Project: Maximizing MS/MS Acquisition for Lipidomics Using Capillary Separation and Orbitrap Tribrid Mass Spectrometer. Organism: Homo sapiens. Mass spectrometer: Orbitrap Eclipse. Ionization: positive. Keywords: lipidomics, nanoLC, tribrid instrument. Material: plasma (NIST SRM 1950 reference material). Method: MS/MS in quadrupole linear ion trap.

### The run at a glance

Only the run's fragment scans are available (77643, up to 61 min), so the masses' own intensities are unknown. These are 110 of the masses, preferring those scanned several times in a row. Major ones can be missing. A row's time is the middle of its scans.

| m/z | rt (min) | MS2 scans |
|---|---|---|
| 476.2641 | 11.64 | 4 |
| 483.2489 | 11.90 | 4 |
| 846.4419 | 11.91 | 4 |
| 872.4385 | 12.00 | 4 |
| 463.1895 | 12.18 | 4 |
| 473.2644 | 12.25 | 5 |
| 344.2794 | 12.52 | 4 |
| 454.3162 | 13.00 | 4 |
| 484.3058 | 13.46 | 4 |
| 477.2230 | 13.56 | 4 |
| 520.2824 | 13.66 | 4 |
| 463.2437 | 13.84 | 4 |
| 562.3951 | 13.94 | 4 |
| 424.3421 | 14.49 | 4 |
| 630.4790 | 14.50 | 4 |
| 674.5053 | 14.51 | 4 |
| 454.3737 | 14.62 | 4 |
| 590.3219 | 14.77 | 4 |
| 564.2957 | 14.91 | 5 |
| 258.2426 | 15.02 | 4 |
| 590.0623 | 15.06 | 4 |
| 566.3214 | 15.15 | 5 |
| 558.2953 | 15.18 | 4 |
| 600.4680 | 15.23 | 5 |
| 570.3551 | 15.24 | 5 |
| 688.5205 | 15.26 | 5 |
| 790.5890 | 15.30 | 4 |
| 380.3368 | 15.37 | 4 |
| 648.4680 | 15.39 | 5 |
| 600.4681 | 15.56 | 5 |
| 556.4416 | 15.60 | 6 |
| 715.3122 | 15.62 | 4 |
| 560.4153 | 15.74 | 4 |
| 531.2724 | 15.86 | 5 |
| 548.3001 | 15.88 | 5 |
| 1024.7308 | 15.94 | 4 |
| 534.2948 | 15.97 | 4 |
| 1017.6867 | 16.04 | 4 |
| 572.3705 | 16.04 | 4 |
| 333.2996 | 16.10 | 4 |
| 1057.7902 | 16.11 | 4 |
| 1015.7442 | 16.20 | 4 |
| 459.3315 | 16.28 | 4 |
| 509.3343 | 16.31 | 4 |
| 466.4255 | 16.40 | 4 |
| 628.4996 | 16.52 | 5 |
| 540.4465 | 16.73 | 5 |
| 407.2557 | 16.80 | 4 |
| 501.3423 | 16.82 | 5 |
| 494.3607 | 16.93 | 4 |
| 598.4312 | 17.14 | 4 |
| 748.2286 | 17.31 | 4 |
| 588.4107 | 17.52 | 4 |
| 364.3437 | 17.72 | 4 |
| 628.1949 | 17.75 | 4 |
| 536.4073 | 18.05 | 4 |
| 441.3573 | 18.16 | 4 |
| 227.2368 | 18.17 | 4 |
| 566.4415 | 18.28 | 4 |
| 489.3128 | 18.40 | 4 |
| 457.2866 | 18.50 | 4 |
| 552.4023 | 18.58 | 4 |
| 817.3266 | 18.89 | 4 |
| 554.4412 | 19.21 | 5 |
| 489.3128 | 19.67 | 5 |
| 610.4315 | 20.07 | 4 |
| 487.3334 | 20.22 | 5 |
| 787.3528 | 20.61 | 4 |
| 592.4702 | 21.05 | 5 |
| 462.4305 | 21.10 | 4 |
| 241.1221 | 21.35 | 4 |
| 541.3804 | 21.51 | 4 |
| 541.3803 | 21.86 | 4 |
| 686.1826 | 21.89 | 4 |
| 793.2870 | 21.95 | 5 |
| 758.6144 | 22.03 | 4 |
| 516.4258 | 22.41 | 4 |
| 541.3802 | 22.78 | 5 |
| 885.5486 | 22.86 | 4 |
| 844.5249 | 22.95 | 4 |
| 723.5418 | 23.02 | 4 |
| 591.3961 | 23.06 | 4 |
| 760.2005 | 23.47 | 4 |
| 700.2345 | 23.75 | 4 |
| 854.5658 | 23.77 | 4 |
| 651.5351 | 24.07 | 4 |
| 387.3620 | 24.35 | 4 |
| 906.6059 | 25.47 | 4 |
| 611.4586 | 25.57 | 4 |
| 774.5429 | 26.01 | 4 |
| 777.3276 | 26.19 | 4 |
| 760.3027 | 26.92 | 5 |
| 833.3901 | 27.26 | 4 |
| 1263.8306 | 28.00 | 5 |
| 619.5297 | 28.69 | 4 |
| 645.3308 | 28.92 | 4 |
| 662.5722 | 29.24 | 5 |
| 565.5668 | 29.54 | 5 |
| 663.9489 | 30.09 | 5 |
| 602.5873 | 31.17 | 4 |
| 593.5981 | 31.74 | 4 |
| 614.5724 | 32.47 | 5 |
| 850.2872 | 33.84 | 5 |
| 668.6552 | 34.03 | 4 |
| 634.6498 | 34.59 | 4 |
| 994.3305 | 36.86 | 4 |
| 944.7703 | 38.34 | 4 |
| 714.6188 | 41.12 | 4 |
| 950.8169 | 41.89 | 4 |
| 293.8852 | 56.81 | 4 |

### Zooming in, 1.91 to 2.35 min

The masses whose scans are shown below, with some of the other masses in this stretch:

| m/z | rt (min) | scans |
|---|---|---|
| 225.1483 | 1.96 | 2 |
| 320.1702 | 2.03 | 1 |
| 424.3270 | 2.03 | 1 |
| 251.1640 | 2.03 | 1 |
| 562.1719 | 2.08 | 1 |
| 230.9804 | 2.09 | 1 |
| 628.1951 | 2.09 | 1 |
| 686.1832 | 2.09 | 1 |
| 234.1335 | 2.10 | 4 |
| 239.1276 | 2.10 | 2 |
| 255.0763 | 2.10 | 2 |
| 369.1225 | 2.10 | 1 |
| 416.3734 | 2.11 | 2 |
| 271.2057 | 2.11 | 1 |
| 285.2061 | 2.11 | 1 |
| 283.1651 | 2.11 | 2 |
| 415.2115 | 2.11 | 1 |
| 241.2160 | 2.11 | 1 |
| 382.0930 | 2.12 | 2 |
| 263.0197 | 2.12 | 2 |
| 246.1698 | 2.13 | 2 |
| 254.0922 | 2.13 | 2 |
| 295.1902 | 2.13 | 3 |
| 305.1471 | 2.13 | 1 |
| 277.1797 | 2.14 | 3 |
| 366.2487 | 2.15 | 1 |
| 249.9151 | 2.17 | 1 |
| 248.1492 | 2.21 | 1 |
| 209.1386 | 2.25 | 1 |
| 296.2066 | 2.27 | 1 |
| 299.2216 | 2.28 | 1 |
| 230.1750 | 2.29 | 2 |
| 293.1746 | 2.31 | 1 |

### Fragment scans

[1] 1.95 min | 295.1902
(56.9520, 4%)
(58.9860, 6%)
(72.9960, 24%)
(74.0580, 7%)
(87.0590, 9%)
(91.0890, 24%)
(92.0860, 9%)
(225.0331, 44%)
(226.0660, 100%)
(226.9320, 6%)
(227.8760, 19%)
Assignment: Likely siloxane background ion. A better scan would help confirm this.

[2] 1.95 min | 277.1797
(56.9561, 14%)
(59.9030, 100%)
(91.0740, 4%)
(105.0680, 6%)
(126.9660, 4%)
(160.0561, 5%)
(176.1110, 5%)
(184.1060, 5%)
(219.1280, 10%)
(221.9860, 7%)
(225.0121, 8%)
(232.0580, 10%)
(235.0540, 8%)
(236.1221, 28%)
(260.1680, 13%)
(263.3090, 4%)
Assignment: Tentative composition C17H25O3+. This ion alone may not settle the call. Some main peaks are unassigned, so the spectrum may be mixed.

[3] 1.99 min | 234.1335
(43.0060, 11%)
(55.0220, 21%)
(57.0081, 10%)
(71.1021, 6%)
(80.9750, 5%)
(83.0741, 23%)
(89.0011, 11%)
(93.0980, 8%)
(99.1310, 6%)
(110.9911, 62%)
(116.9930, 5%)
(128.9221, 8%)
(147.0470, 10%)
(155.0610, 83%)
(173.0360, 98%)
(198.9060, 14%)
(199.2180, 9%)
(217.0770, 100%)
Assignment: Tentative composition C10H20NO5+. A better scan would help confirm this. Some main peaks are unassigned, so the spectrum may be mixed.

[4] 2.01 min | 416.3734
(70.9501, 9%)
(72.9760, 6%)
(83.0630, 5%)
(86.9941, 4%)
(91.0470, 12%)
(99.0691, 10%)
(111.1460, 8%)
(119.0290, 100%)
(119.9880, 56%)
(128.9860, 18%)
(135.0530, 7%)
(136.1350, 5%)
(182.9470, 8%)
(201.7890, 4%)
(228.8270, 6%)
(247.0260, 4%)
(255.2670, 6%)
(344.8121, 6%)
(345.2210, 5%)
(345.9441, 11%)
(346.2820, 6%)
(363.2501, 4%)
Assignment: Tentative composition C24H50NO4+. Some main peaks are unassigned, so the spectrum may be mixed.

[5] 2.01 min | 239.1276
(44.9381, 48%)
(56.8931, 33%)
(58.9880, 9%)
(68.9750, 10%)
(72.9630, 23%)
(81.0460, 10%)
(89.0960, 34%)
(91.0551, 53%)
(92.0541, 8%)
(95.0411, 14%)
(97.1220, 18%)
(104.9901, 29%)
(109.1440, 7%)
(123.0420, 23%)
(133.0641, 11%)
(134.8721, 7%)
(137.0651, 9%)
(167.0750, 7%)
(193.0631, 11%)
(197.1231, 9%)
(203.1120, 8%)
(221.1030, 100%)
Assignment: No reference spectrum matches. No formula scored well.

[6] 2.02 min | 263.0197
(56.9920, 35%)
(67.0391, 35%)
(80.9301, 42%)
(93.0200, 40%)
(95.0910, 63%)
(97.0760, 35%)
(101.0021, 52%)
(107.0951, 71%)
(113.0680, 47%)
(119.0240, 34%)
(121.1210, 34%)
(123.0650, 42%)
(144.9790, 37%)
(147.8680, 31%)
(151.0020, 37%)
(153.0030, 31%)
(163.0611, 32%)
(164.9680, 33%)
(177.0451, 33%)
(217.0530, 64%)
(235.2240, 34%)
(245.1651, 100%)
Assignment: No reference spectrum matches. No formula scored well.

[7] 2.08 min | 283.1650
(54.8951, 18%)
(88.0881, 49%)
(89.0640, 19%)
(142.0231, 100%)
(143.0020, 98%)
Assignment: Tentative composition C14H23N2O4+. A better scan would help confirm this. Some main peaks are unassigned, so the spectrum may be mixed.

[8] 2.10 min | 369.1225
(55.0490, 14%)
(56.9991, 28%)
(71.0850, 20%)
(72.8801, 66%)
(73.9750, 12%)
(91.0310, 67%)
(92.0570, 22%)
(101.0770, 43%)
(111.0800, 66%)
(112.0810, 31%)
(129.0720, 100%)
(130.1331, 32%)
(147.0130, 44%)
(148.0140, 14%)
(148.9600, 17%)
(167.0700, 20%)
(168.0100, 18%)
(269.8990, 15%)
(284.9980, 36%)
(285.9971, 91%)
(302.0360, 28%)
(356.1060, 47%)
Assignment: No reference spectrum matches. No formula scored well.

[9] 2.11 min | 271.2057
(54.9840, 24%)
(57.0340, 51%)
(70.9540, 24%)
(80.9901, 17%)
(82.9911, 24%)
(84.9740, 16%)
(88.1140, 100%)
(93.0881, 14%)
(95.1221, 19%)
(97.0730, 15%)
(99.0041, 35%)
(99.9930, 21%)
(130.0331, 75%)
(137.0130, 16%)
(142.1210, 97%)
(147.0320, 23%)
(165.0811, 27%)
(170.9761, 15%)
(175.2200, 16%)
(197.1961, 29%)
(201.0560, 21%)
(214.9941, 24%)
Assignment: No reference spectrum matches. No formula scored well.

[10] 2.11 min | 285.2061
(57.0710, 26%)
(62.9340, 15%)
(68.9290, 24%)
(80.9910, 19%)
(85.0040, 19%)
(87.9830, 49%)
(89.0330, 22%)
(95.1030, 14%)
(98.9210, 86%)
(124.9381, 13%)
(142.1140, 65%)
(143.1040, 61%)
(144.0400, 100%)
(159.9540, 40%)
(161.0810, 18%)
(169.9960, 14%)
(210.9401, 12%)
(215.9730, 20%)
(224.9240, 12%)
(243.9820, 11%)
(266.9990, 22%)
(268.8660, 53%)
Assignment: Tentative composition C16H29O4+. Some main peaks are unassigned, so the spectrum may be mixed.

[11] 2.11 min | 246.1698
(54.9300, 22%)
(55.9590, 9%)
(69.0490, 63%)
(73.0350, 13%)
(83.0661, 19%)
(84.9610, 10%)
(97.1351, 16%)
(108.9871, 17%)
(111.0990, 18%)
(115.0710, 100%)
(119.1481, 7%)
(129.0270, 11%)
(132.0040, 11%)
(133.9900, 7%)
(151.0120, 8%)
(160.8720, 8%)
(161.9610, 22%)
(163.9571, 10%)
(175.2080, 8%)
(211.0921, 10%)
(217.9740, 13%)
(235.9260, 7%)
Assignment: Tentative composition C12H24NO4+. Some main peaks are unassigned, so the spectrum may be mixed.

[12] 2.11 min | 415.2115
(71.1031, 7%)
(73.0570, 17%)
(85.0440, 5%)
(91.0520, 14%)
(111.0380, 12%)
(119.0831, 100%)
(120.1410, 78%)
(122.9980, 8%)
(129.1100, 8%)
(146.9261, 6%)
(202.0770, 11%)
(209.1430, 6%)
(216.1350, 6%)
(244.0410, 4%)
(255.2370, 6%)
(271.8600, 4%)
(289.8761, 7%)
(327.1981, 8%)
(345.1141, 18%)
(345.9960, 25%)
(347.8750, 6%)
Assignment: Tentative composition C24H31O6+. A better scan would help confirm this. Some main peaks are unassigned, so the spectrum may be mixed.

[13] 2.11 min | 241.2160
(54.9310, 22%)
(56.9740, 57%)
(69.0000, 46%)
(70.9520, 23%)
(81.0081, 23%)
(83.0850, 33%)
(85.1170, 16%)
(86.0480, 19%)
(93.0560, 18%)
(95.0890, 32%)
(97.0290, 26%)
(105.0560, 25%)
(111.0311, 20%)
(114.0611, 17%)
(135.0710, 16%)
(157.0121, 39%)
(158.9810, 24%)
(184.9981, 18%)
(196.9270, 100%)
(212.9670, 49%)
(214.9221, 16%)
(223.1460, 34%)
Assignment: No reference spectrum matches. No formula scored well.

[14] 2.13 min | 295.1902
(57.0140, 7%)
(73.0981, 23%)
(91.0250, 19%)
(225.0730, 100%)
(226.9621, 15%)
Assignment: Likely siloxane background ion. A better scan would help confirm this.

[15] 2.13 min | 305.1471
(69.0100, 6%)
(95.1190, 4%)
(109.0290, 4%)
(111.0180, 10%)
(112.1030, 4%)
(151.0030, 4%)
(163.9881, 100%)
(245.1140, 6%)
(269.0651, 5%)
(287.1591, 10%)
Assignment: Tentative composition C14H22N2NaO4+. This ion alone may not settle the call. Some main peaks are unassigned, so the spectrum may be mixed.

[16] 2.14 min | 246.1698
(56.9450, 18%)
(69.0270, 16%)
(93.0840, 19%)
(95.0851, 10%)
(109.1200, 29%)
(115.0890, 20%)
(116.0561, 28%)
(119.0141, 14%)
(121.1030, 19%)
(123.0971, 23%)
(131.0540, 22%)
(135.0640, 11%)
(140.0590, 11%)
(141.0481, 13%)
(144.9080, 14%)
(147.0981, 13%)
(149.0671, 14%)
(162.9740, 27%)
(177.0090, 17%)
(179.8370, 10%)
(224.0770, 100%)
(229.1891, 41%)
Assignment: Tentative composition C12H24NO4+. Some main peaks are unassigned, so the spectrum may be mixed.

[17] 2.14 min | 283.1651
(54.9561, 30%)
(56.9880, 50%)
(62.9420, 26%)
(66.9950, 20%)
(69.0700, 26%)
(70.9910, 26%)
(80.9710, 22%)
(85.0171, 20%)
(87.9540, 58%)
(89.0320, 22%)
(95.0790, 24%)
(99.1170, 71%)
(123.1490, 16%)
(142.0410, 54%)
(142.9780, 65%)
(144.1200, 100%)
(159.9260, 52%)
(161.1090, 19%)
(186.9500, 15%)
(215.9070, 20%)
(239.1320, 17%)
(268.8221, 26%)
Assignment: Tentative composition C14H23N2O4+. A better scan would help confirm this. Some main peaks are unassigned, so the spectrum may be mixed.

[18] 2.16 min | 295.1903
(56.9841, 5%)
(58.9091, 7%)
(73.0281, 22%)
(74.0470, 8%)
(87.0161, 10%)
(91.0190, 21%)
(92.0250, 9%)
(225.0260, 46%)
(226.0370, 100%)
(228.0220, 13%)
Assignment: Tentative composition C17H27O4+. Some main peaks are unassigned, so the spectrum may be mixed.

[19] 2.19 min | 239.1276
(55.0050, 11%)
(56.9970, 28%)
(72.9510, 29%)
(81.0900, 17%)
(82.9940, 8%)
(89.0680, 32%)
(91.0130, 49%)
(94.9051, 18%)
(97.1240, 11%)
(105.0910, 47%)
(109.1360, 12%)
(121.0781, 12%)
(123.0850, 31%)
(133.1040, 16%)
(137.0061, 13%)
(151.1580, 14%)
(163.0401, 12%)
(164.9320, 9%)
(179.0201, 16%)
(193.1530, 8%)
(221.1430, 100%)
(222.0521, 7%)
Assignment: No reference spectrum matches. No formula scored well.

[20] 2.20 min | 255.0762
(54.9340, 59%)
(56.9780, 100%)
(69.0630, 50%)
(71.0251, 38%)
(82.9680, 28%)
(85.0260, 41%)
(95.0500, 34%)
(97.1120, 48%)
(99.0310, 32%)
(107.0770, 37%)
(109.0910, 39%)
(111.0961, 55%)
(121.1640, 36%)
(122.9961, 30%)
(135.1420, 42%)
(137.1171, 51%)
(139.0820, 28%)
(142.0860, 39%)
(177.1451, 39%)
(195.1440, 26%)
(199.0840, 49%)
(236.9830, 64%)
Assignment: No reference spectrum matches. No formula scored well.

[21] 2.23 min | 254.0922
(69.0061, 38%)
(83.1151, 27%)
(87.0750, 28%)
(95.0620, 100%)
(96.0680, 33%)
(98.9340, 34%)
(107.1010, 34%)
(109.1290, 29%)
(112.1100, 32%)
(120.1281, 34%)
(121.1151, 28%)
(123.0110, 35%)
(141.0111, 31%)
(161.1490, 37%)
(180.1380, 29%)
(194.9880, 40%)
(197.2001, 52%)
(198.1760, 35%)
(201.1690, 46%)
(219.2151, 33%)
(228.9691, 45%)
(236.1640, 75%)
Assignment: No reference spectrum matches. No formula scored well.

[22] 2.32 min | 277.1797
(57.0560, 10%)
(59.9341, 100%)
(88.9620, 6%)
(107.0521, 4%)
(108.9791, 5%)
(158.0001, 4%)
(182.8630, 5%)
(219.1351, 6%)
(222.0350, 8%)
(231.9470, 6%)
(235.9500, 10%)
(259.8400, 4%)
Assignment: Tentative composition C17H25O3+. A better scan would help confirm this. Some main peaks are unassigned, so the spectrum may be mixed.

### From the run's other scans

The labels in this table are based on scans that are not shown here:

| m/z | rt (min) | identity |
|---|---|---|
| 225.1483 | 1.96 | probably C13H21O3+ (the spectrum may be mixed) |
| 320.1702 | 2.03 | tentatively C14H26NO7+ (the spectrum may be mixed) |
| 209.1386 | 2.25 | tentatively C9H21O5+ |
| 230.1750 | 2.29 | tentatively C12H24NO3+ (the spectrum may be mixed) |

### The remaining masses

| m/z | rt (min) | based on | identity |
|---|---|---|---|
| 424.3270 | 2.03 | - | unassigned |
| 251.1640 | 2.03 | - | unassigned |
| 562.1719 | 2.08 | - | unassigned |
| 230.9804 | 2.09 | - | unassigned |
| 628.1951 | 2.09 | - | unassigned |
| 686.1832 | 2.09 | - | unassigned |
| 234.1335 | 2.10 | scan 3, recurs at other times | tentatively C10H20NO5+ (the spectrum may be mixed) (perhaps background, or a peak's tail) |
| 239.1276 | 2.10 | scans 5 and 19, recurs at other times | unassigned (perhaps background, or a peak's tail) |
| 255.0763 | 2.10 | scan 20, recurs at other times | unassigned (perhaps background, or a peak's tail) |
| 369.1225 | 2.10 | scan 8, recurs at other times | unassigned (perhaps background, or a peak's tail) |
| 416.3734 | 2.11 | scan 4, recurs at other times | tentatively C24H50NO4+ (the spectrum may be mixed) (perhaps background, or a peak's tail) |
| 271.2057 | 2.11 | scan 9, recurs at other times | unassigned (perhaps background, or a peak's tail) |
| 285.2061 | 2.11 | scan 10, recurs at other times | tentatively C16H29O4+ (the spectrum may be mixed) (perhaps background, or a peak's tail) |
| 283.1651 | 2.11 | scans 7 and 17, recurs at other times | tentatively C14H23N2O4+ (the spectrum may be mixed) (perhaps background, or a peak's tail) |
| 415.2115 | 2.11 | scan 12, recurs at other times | tentatively C24H31O6+ (the spectrum may be mixed) (perhaps background, or a peak's tail) |
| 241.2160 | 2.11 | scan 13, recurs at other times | unassigned (perhaps background, or a peak's tail) |
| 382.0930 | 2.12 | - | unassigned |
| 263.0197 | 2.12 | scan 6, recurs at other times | unassigned (perhaps background, or a peak's tail) |
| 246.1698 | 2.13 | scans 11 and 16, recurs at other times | tentatively C12H24NO4+ (the spectrum may be mixed) (perhaps background, or a peak's tail) |
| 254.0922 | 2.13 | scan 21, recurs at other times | unassigned (perhaps background, or a peak's tail) |
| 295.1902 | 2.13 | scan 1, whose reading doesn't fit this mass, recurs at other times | unassigned (perhaps background, or a peak's tail) |
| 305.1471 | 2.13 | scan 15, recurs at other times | tentatively C14H22N2NaO4+ (the spectrum may be mixed) (perhaps background, or a peak's tail) |
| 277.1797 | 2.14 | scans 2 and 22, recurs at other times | tentatively C17H25O3+ (the spectrum may be mixed) (perhaps background, or a peak's tail) |
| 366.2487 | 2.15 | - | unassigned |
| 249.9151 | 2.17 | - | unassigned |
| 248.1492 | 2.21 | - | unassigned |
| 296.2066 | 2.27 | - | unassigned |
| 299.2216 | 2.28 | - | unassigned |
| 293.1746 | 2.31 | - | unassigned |